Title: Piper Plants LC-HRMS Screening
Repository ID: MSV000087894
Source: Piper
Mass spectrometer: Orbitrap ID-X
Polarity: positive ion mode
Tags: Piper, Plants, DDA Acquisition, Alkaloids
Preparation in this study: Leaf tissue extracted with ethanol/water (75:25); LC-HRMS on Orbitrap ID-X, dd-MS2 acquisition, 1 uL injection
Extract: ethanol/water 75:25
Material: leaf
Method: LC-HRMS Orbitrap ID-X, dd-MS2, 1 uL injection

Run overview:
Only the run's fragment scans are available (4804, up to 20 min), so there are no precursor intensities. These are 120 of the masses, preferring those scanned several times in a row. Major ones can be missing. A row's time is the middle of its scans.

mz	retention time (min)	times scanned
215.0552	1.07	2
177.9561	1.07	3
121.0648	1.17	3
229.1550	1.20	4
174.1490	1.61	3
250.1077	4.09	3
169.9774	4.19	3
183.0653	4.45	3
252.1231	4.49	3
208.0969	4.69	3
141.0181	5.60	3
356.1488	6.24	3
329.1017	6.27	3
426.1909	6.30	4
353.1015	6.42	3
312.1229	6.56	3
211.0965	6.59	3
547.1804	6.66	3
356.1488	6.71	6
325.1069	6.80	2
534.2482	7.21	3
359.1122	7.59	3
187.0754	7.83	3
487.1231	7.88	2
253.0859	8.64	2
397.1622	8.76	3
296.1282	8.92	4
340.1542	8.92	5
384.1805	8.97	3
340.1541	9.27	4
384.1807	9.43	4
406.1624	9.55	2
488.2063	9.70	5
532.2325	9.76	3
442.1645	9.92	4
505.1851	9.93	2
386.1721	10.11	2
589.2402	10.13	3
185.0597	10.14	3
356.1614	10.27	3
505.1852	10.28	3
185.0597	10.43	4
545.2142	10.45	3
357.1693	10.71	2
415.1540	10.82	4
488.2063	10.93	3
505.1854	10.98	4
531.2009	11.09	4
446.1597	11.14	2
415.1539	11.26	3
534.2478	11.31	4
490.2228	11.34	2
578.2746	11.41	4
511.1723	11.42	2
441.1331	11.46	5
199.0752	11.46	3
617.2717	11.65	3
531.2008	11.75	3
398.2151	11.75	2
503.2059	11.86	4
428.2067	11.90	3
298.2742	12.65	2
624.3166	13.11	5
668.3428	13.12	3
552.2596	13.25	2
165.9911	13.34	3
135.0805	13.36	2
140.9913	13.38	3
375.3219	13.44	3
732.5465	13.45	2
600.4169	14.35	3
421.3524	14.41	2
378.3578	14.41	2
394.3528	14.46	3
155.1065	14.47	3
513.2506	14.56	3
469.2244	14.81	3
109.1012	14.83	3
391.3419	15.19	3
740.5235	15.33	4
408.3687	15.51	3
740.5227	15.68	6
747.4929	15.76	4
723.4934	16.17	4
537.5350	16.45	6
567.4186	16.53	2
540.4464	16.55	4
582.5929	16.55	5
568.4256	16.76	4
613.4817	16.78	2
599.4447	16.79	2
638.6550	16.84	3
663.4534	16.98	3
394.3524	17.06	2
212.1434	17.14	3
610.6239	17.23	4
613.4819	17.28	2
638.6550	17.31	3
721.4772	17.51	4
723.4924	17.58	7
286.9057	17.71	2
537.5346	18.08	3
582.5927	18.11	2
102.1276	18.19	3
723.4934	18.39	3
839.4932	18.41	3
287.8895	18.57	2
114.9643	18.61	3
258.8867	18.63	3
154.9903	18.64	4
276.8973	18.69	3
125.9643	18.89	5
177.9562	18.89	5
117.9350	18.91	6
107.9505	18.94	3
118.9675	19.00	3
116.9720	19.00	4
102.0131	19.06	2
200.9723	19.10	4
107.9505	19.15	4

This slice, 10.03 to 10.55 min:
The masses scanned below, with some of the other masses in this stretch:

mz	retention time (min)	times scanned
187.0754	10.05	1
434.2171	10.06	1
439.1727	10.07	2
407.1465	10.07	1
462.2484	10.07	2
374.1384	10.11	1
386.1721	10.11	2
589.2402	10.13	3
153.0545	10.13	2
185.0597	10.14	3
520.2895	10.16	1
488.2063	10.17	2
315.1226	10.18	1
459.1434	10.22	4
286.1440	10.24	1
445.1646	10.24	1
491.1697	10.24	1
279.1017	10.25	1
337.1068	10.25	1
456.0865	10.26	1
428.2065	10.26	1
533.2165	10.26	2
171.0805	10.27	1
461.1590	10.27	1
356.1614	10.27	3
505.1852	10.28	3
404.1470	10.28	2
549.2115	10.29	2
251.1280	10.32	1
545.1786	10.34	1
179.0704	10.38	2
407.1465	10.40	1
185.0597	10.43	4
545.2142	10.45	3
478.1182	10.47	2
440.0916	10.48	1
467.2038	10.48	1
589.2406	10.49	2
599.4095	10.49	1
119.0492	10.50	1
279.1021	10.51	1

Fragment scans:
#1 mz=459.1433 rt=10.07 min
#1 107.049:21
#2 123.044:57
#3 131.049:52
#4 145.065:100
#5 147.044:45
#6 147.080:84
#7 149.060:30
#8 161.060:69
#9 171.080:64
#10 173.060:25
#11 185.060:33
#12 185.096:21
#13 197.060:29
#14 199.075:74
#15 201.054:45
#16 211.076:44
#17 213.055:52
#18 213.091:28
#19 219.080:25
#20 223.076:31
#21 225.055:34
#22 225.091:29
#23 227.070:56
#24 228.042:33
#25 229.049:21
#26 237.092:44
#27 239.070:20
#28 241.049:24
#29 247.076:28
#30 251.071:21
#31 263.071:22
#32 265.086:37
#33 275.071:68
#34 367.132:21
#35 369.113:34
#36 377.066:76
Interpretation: C27H23O7+; most likely C27H22O7 as [M+H]+. No structure assigned.
Peak formulas, by exact mass:
  107.049 = C7H7O+
  123.044 = C7H7O2+
  131.049 = C9H7O+
  145.065 = C10H9O+
  147.044 = C9H7O2+
  147.080 = C10H11O+
  149.060 = C9H9O2+
  161.060 = C10H9O2+
  171.080 = C12H11O+
  173.060 = C11H9O2+
  185.060 = C12H9O2+
  185.096 = C13H13O+
  197.060 = C13H9O2+
  199.075 = C13H11O2+
  201.054 = C12H9O3+
  211.076 = C14H11O2+
  213.055 = C13H9O3+
  213.091 = C14H13O2+
  219.080 = C16H11O+
  223.076 = C15H11O2+
  225.055 = C14H9O3+
  225.091 = C15H13O2+
  227.070 = C14H11O3+
  229.049 = C13H9O4+
  239.070 = C15H11O3+
  241.049 = C14H9O4+
  247.076 = C17H11O2+
  265.086 = C17H13O3+
  367.132 = C25H19O3+

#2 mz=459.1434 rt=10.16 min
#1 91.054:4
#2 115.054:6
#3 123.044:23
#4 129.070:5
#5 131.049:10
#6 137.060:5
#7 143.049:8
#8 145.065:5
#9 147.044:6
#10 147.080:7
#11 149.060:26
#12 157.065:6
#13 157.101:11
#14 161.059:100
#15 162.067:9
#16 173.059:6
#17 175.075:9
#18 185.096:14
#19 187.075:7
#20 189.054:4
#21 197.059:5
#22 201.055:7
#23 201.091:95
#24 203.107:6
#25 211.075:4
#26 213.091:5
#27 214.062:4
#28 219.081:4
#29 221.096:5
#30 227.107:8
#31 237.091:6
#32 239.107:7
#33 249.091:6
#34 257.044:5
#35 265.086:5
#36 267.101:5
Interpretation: C27H23O7+; most likely C27H22O7 as [M+H]+. No structure assigned. A better scan would help confirm this.
Peak formulas, by exact mass:
  91.054 = C7H7+
  115.054 = C9H7+
  123.044 = C7H7O2+
  129.070 = C10H9+
  131.049 = C9H7O+
  137.060 = C8H9O2+
  143.049 = C10H7O+
  145.065 = C10H9O+
  147.044 = C9H7O2+
  147.080 = C10H11O+
  149.060 = C9H9O2+
  157.065 = C11H9O+
  157.101 = C12H13+
  161.059 = C10H9O2+
  173.059 = C11H9O2+
  175.075 = C11H11O2+
  185.096 = C13H13O+
  187.075 = C12H11O2+
  189.054 = C11H9O3+
  197.059 = C13H9O2+
  201.055 = C12H9O3+
  201.091 = C13H13O2+
  203.107 = C13H15O2+
  211.075 = C14H11O2+
  213.091 = C14H13O2+
  219.081 = C16H11O+
  221.096 = C16H13O+
  227.107 = C15H15O2+
  237.091 = C16H13O2+
  239.107 = C16H15O2+
  249.091 = C17H13O2+
  257.044 = C14H9O5+
  265.086 = C17H13O3+
  267.101 = C17H15O3+

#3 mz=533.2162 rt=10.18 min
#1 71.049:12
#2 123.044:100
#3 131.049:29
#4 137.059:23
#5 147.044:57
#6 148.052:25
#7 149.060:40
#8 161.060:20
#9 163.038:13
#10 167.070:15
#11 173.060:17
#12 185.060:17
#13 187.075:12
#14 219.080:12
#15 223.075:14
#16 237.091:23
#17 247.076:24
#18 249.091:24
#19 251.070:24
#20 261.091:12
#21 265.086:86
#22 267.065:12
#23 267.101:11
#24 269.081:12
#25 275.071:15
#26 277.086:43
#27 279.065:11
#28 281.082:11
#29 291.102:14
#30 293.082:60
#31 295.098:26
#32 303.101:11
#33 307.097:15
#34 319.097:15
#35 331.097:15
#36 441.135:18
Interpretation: By mass alone: 167.070 C9H11O3+, 137.059 C8H9O2+, 123.044 C7H7O2+, 71.049 C4H7O+.

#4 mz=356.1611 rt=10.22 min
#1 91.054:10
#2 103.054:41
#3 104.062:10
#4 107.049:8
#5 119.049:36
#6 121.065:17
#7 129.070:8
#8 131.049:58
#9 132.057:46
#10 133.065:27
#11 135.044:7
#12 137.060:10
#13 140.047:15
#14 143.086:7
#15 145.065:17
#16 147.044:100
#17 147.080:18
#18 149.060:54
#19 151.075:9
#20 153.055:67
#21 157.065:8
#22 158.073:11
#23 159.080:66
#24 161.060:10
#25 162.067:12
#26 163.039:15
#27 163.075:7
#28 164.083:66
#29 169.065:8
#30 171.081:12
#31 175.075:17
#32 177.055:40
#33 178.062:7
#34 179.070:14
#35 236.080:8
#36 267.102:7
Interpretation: Probably not a sample metabolite as such: calcium adduct ion, CaC15H28N2O5+.

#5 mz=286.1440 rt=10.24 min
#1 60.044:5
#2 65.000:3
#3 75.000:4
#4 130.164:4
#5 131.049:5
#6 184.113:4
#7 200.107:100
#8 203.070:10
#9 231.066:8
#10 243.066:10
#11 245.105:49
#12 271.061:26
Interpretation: C17H20NO3+; most likely C17H19NO3 as [M+H]+. No structure assigned.
Peak formulas, by exact mass:
  60.044 = C2H6NO+
  131.049 = C9H7O+
  200.107 = C13H14NO+
  203.070 = C12H11O3+

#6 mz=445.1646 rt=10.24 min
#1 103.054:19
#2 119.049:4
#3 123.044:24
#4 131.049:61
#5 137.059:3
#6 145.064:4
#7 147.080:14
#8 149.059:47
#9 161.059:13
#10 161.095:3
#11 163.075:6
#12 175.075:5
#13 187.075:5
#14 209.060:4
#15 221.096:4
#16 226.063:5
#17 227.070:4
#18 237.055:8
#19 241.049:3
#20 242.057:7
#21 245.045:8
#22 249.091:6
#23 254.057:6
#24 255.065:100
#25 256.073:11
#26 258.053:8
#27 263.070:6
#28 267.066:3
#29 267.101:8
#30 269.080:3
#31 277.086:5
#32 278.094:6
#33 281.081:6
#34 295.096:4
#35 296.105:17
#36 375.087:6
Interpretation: C27H25O6+; most likely C27H24O6 as [M+H]+. No structure assigned.
Peak formulas, by exact mass:
  103.054 = C8H7+
  119.049 = C8H7O+
  123.044 = C7H7O2+
  131.049 = C9H7O+
  145.064 = C10H9O+
  147.080 = C10H11O+
  149.059 = C9H9O2+
  161.059 = C10H9O2+
  163.075 = C10H11O2+
  175.075 = C11H11O2+
  187.075 = C12H11O2+
  221.096 = C16H13O+
  237.055 = C15H9O3+
  245.045 = C13H9O5+
  249.091 = C17H13O2+
  255.065 = C15H11O4+
  256.073 = C15H12O4+•
  263.070 = C17H11O3+
  267.101 = C17H15O3+
  295.096 = C18H15O4+

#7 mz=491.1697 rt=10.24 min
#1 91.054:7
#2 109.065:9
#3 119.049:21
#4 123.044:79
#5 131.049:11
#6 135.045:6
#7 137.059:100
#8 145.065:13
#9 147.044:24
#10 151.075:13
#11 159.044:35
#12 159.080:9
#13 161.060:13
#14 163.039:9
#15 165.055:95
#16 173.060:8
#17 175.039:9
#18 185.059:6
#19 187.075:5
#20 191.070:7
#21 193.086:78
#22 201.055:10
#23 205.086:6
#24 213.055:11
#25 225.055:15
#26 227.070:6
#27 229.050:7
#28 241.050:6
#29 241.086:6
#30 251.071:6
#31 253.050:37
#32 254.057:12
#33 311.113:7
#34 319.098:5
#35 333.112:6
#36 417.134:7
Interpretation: Candidate ion formulas, none certain: C28H27O8+, score 0.87. Assuming C28H27O8+: assigned product ions: 333.112 C21H17O4+, 311.113 C15H19O7+, 253.050 C15H9O4+, 241.086 C15H13O3+, 241.050 C14H9O4+, 227.070 C14H11O3+, 225.055 C14H9O3+, 205.086 C12H13O3+, 201.055 C12H9O3+, 193.086 C11H13O3+, 191.070 C11H11O3+, 187.075 C12H11O2+, 185.059 C12H9O2+, 175.039 C10H7O3+, 165.055 C9H9O3+, 163.039 C9H7O3+, 161.060 C10H9O2+, 159.080 C11H11O+, 159.044 C10H7O2+, 151.075 C9H11O2+, 147.044 C9H7O2+, 145.065 C10H9O+, 137.059 C8H9O2+, 135.045 C8H7O2+, 131.049 C9H7O+, 123.044 C7H7O2+, 119.049 C8H7O+, 109.065 C7H9O+, 91.054 C7H7+.

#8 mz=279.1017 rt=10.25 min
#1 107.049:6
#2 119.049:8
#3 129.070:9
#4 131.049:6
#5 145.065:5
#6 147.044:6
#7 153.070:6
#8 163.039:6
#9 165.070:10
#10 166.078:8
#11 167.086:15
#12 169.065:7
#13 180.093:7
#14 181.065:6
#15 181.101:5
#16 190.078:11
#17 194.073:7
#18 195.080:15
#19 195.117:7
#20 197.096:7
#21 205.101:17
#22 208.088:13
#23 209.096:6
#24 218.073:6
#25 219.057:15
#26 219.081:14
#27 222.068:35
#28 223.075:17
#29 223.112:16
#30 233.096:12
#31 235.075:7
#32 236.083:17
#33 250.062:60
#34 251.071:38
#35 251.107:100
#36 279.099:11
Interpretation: Composition C18H15O3+; not identified further.
Peak formulas, by exact mass:
  107.049 = C7H7O+
  119.049 = C8H7O+
  129.070 = C10H9+
  131.049 = C9H7O+
  145.065 = C10H9O+
  147.044 = C9H7O2+
  153.070 = C12H9+
  163.039 = C9H7O3+
  165.070 = C13H9+
  167.086 = C13H11+
  169.065 = C12H9O+
  181.065 = C13H9O+
  181.101 = C14H13+
  190.078 = C15H10+•
  195.080 = C14H11O+
  195.117 = C15H15+
  197.096 = C14H13O+
  205.101 = C16H13+
  208.088 = C15H12O+•
  209.096 = C15H13O+
  219.081 = C16H11O+
  222.068 = C15H10O2+•
  223.075 = C15H11O2+
  223.112 = C16H15O+
  233.096 = C17H13O+
  235.075 = C16H11O2+
  236.083 = C16H12O2+•
  250.062 = C16H10O3+•
  251.107 = C17H15O2+
  279.099 = C18H15O3+ (precursor)

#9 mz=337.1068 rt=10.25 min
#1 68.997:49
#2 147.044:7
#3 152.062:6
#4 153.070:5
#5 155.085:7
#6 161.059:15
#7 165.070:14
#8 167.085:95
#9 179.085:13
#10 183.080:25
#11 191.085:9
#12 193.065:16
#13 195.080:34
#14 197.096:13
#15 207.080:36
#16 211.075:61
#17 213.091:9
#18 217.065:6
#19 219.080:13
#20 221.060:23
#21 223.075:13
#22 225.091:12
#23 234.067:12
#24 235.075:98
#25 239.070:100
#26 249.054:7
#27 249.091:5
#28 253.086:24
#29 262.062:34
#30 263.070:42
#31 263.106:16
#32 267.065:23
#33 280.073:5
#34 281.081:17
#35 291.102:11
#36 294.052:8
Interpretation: Composition C20H17O5+; not identified further.
Peak formulas, by exact mass:
  68.997 = C3HO2+
  147.044 = C9H7O2+
  153.070 = C12H9+
  155.085 = C12H11+
  161.059 = C10H9O2+
  165.070 = C13H9+
  167.085 = C13H11+
  179.085 = C14H11+
  183.080 = C13H11O+
  191.085 = C15H11+
  193.065 = C14H9O+
  195.080 = C14H11O+
  197.096 = C14H13O+
  207.080 = C15H11O+
  211.075 = C14H11O2+
  213.091 = C14H13O2+
  217.065 = C16H9O+
  219.080 = C16H11O+
  221.060 = C15H9O2+
  223.075 = C15H11O2+
  225.091 = C15H13O2+
  234.067 = C16H10O2+•
  235.075 = C16H11O2+
  239.070 = C15H11O3+
  249.054 = C16H9O3+
  249.091 = C17H13O2+
  253.086 = C16H13O3+
  262.062 = C17H10O3+•
  263.070 = C17H11O3+
  263.106 = C18H15O2+
  267.065 = C16H11O4+
  281.081 = C17H13O4+
  291.102 = C19H15O3+

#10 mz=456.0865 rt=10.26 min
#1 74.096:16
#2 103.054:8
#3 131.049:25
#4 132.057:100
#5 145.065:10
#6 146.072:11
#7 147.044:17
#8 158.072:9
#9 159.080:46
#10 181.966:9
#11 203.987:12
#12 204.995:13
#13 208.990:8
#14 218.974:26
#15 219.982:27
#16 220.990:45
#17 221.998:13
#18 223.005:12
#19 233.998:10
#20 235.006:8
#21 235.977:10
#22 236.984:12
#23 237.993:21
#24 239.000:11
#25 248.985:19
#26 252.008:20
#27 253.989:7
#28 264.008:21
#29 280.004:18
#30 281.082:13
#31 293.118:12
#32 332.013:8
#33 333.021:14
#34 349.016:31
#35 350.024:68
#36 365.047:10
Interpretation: Reads as metal adduct ion.

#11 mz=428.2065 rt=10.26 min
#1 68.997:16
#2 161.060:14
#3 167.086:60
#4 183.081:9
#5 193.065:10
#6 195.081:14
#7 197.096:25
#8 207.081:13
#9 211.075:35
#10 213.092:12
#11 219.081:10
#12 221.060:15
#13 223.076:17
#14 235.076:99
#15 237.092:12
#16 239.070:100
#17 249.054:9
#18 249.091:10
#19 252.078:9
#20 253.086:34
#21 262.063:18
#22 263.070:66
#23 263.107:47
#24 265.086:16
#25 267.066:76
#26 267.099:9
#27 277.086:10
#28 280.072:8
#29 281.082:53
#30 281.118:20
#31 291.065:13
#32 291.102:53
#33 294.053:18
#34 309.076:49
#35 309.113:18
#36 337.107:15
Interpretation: Best ion formula, uncertain: C24H30NO6+.
Peak formulas, by exact mass:
  68.997 = C3HO2+
  161.060 = C10H9O2+
  167.086 = C13H11+
  183.081 = C13H11O+
  195.081 = C14H11O+
  197.096 = C14H13O+
  207.081 = C15H11O+
  211.075 = C14H11O2+
  221.060 = C15H9O2+
  223.076 = C15H11O2+
  235.076 = C16H11O2+
  239.070 = C15H11O3+
  249.091 = C17H13O2+
  253.086 = C16H13O3+
  263.107 = C18H15O2+
  265.086 = C17H13O3+
  267.066 = C16H11O4+

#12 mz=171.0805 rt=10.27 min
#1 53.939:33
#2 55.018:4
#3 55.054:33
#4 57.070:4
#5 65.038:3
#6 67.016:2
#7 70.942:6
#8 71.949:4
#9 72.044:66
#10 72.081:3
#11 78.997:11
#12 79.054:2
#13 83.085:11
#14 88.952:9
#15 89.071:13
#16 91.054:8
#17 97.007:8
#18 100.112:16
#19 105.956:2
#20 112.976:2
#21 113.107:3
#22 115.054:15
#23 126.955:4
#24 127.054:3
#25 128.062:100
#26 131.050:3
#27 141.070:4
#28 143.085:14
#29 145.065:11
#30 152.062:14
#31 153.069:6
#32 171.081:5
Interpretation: Composition C12H11O+; not identified further.
Peak formulas, by exact mass:
  55.018 = C3H3O+
  55.054 = C4H7+
  91.054 = C7H7+
  115.054 = C9H7+
  128.062 = C10H8+•
  143.085 = C11H11+
  145.065 = C10H9O+
  152.062 = C12H8+•
  153.069 = C12H9+
  171.081 = C12H11O+ (precursor)

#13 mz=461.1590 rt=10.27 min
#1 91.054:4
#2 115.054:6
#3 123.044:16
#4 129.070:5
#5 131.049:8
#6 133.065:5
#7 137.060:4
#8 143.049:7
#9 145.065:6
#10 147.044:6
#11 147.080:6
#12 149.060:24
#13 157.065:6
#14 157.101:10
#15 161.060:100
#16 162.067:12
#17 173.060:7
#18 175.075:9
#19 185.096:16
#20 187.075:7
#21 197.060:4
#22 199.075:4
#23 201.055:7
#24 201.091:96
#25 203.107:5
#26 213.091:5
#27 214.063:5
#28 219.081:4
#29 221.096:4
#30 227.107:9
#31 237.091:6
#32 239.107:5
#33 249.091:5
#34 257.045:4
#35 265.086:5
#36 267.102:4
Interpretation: Best ion formula, uncertain: C27H25O7+.
Peak formulas, by exact mass:
  91.054 = C7H7+
  115.054 = C9H7+
  123.044 = C7H7O2+
  129.070 = C10H9+
  131.049 = C9H7O+
  133.065 = C9H9O+
  137.060 = C8H9O2+
  143.049 = C10H7O+
  145.065 = C10H9O+
  147.044 = C9H7O2+
  147.080 = C10H11O+
  149.060 = C9H9O2+
  157.065 = C11H9O+
  157.101 = C12H13+
  161.060 = C10H9O2+
  162.067 = C10H10O2+•
  173.060 = C11H9O2+
  175.075 = C11H11O2+
  185.096 = C13H13O+
  187.075 = C12H11O2+
  197.060 = C13H9O2+
  201.091 = C13H13O2+
  203.107 = C13H15O2+
  213.091 = C14H13O2+
  221.096 = C16H13O+
  227.107 = C15H15O2+
  237.091 = C16H13O2+
  239.107 = C16H15O2+
  249.091 = C17H13O2+
  257.045 = C14H9O5+
  265.086 = C17H13O3+
  267.102 = C17H15O3+

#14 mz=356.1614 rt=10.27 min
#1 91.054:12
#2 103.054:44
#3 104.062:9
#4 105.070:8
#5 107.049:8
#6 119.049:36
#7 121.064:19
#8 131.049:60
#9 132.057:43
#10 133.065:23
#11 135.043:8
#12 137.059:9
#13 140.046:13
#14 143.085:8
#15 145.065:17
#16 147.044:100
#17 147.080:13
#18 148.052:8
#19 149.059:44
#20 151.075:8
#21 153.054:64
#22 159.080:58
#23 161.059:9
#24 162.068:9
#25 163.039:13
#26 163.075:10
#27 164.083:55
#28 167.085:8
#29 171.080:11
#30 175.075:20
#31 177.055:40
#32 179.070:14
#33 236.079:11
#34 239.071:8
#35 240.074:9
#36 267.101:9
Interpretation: Probably not a sample metabolite as such: calcium adduct ion, CaC15H28N2O5+.

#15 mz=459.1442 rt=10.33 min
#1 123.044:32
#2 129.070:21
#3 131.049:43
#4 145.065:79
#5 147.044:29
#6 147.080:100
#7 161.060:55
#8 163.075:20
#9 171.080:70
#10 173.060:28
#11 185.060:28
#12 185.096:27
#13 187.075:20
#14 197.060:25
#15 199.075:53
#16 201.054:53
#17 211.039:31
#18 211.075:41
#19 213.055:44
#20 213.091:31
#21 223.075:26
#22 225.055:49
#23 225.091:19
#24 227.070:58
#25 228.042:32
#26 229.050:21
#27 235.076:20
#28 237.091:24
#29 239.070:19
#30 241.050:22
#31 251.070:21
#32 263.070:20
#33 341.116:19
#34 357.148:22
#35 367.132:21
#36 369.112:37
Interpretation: C27H23O7+; most likely C27H22O7 as [M+H]+. No structure assigned.
Peak formulas, by exact mass:
  123.044 = C7H7O2+
  129.070 = C10H9+
  131.049 = C9H7O+
  145.065 = C10H9O+
  147.044 = C9H7O2+
  147.080 = C10H11O+
  161.060 = C10H9O2+
  163.075 = C10H11O2+
  171.080 = C12H11O+
  173.060 = C11H9O2+
  185.060 = C12H9O2+
  185.096 = C13H13O+
  187.075 = C12H11O2+
  197.060 = C13H9O2+
  199.075 = C13H11O2+
  201.054 = C12H9O3+
  211.039 = C13H7O3+
  211.075 = C14H11O2+
  213.055 = C13H9O3+
  213.091 = C14H13O2+
  223.075 = C15H11O2+
  225.055 = C14H9O3+
  225.091 = C15H13O2+
  227.070 = C14H11O3+
  228.042 = C13H8O4+•
  229.050 = C13H9O4+
  235.076 = C16H11O2+
  237.091 = C16H13O2+
  239.070 = C15H11O3+
  241.050 = C14H9O4+
  251.070 = C16H11O3+
  263.070 = C17H11O3+
  341.116 = C23H17O3+
  357.148 = C24H21O3+
  367.132 = C25H19O3+
  369.112 = C24H17O4+

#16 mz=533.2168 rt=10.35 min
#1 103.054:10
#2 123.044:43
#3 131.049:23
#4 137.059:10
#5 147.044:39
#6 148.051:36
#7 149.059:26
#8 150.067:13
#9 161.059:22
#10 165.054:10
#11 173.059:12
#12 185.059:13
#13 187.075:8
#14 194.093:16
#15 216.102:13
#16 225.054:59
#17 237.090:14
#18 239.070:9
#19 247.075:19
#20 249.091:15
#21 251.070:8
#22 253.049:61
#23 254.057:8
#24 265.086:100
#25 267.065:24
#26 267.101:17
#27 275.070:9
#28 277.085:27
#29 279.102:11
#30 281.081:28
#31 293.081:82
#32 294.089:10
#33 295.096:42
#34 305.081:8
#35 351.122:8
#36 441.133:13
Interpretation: Candidate ion formulas, none certain: C31H33O8+, score 0.87. Assuming C31H33O8+: assigned product ions: 351.122 C21H19O5+, 305.081 C19H13O4+, 295.096 C18H15O4+, 293.081 C18H13O4+, 281.081 C17H13O4+, 279.102 C18H15O3+, 277.085 C18H13O3+, 275.070 C18H11O3+, 267.101 C17H15O3+, 267.065 C16H11O4+, 265.086 C17H13O3+, 253.049 C15H9O4+, 251.070 C16H11O3+, 249.091 C17H13O2+, 247.075 C17H11O2+, 239.070 C15H11O3+, 237.090 C16H13O2+, 225.054 C14H9O3+, 187.075 C12H11O2+, 185.059 C12H9O2+, 173.059 C11H9O2+, 165.054 C9H9O3+, 161.059 C10H9O2+, 149.059 C9H9O2+, 147.044 C9H7O2+, 137.059 C8H9O2+, 131.049 C9H7O+, 123.044 C7H7O2+, 103.054 C8H7+.

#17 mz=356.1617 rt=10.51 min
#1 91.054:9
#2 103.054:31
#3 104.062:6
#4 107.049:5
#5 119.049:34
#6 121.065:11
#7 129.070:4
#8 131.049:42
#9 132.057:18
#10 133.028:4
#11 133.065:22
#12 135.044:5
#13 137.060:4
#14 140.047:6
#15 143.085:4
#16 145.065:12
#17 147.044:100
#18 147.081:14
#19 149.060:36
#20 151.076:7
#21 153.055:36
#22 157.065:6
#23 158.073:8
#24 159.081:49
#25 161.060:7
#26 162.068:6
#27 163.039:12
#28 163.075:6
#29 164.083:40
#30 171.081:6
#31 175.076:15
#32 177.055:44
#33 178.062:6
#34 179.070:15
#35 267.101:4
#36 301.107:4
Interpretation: Probably not a sample metabolite as such: calcium adduct ion, CaC15H28N2O5+.

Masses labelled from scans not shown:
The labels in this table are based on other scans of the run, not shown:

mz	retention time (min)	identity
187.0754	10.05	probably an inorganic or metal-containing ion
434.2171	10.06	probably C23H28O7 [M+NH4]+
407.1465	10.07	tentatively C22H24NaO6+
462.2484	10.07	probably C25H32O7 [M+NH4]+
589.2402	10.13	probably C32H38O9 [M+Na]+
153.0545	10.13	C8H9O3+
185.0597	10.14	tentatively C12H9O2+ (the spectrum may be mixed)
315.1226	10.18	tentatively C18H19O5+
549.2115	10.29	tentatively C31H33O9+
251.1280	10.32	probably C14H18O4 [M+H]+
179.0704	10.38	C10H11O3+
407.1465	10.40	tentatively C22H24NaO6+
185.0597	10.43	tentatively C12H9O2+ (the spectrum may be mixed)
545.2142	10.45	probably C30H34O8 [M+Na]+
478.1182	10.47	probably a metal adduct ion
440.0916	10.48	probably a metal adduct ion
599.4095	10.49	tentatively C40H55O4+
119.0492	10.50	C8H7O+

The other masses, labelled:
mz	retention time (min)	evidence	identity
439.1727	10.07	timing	probably [M+Na]+ of the molecule that gives 434.2171 (C23H28O7)
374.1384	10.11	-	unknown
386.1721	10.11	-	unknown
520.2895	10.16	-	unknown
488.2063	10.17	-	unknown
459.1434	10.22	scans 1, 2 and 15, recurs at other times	probably C27H22O7 [M+H]+ (perhaps background, or a peak's tail)
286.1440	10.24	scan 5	probably C17H19NO3 [M+H]+
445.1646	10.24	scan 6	probably C27H24O6 [M+H]+
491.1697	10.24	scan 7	unknown
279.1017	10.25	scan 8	C18H15O3+
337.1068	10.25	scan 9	C20H17O5+
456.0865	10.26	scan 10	probably a metal adduct ion
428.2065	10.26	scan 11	tentatively C24H30NO6+
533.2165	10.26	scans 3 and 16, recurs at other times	unknown (perhaps background, or a peak's tail)
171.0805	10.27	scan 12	C12H11O+
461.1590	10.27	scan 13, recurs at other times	tentatively C27H25O7+ (perhaps background, or a peak's tail)
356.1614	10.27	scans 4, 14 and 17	probably a calcium adduct ion
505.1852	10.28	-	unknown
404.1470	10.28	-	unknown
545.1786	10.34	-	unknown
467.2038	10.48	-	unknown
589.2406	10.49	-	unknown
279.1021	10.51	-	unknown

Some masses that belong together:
- At 10.06 min, 2 masses probably come from one molecule, C23H28O7: 434.2171 [M+NH4]+ and 439.1727 [M+Na]+.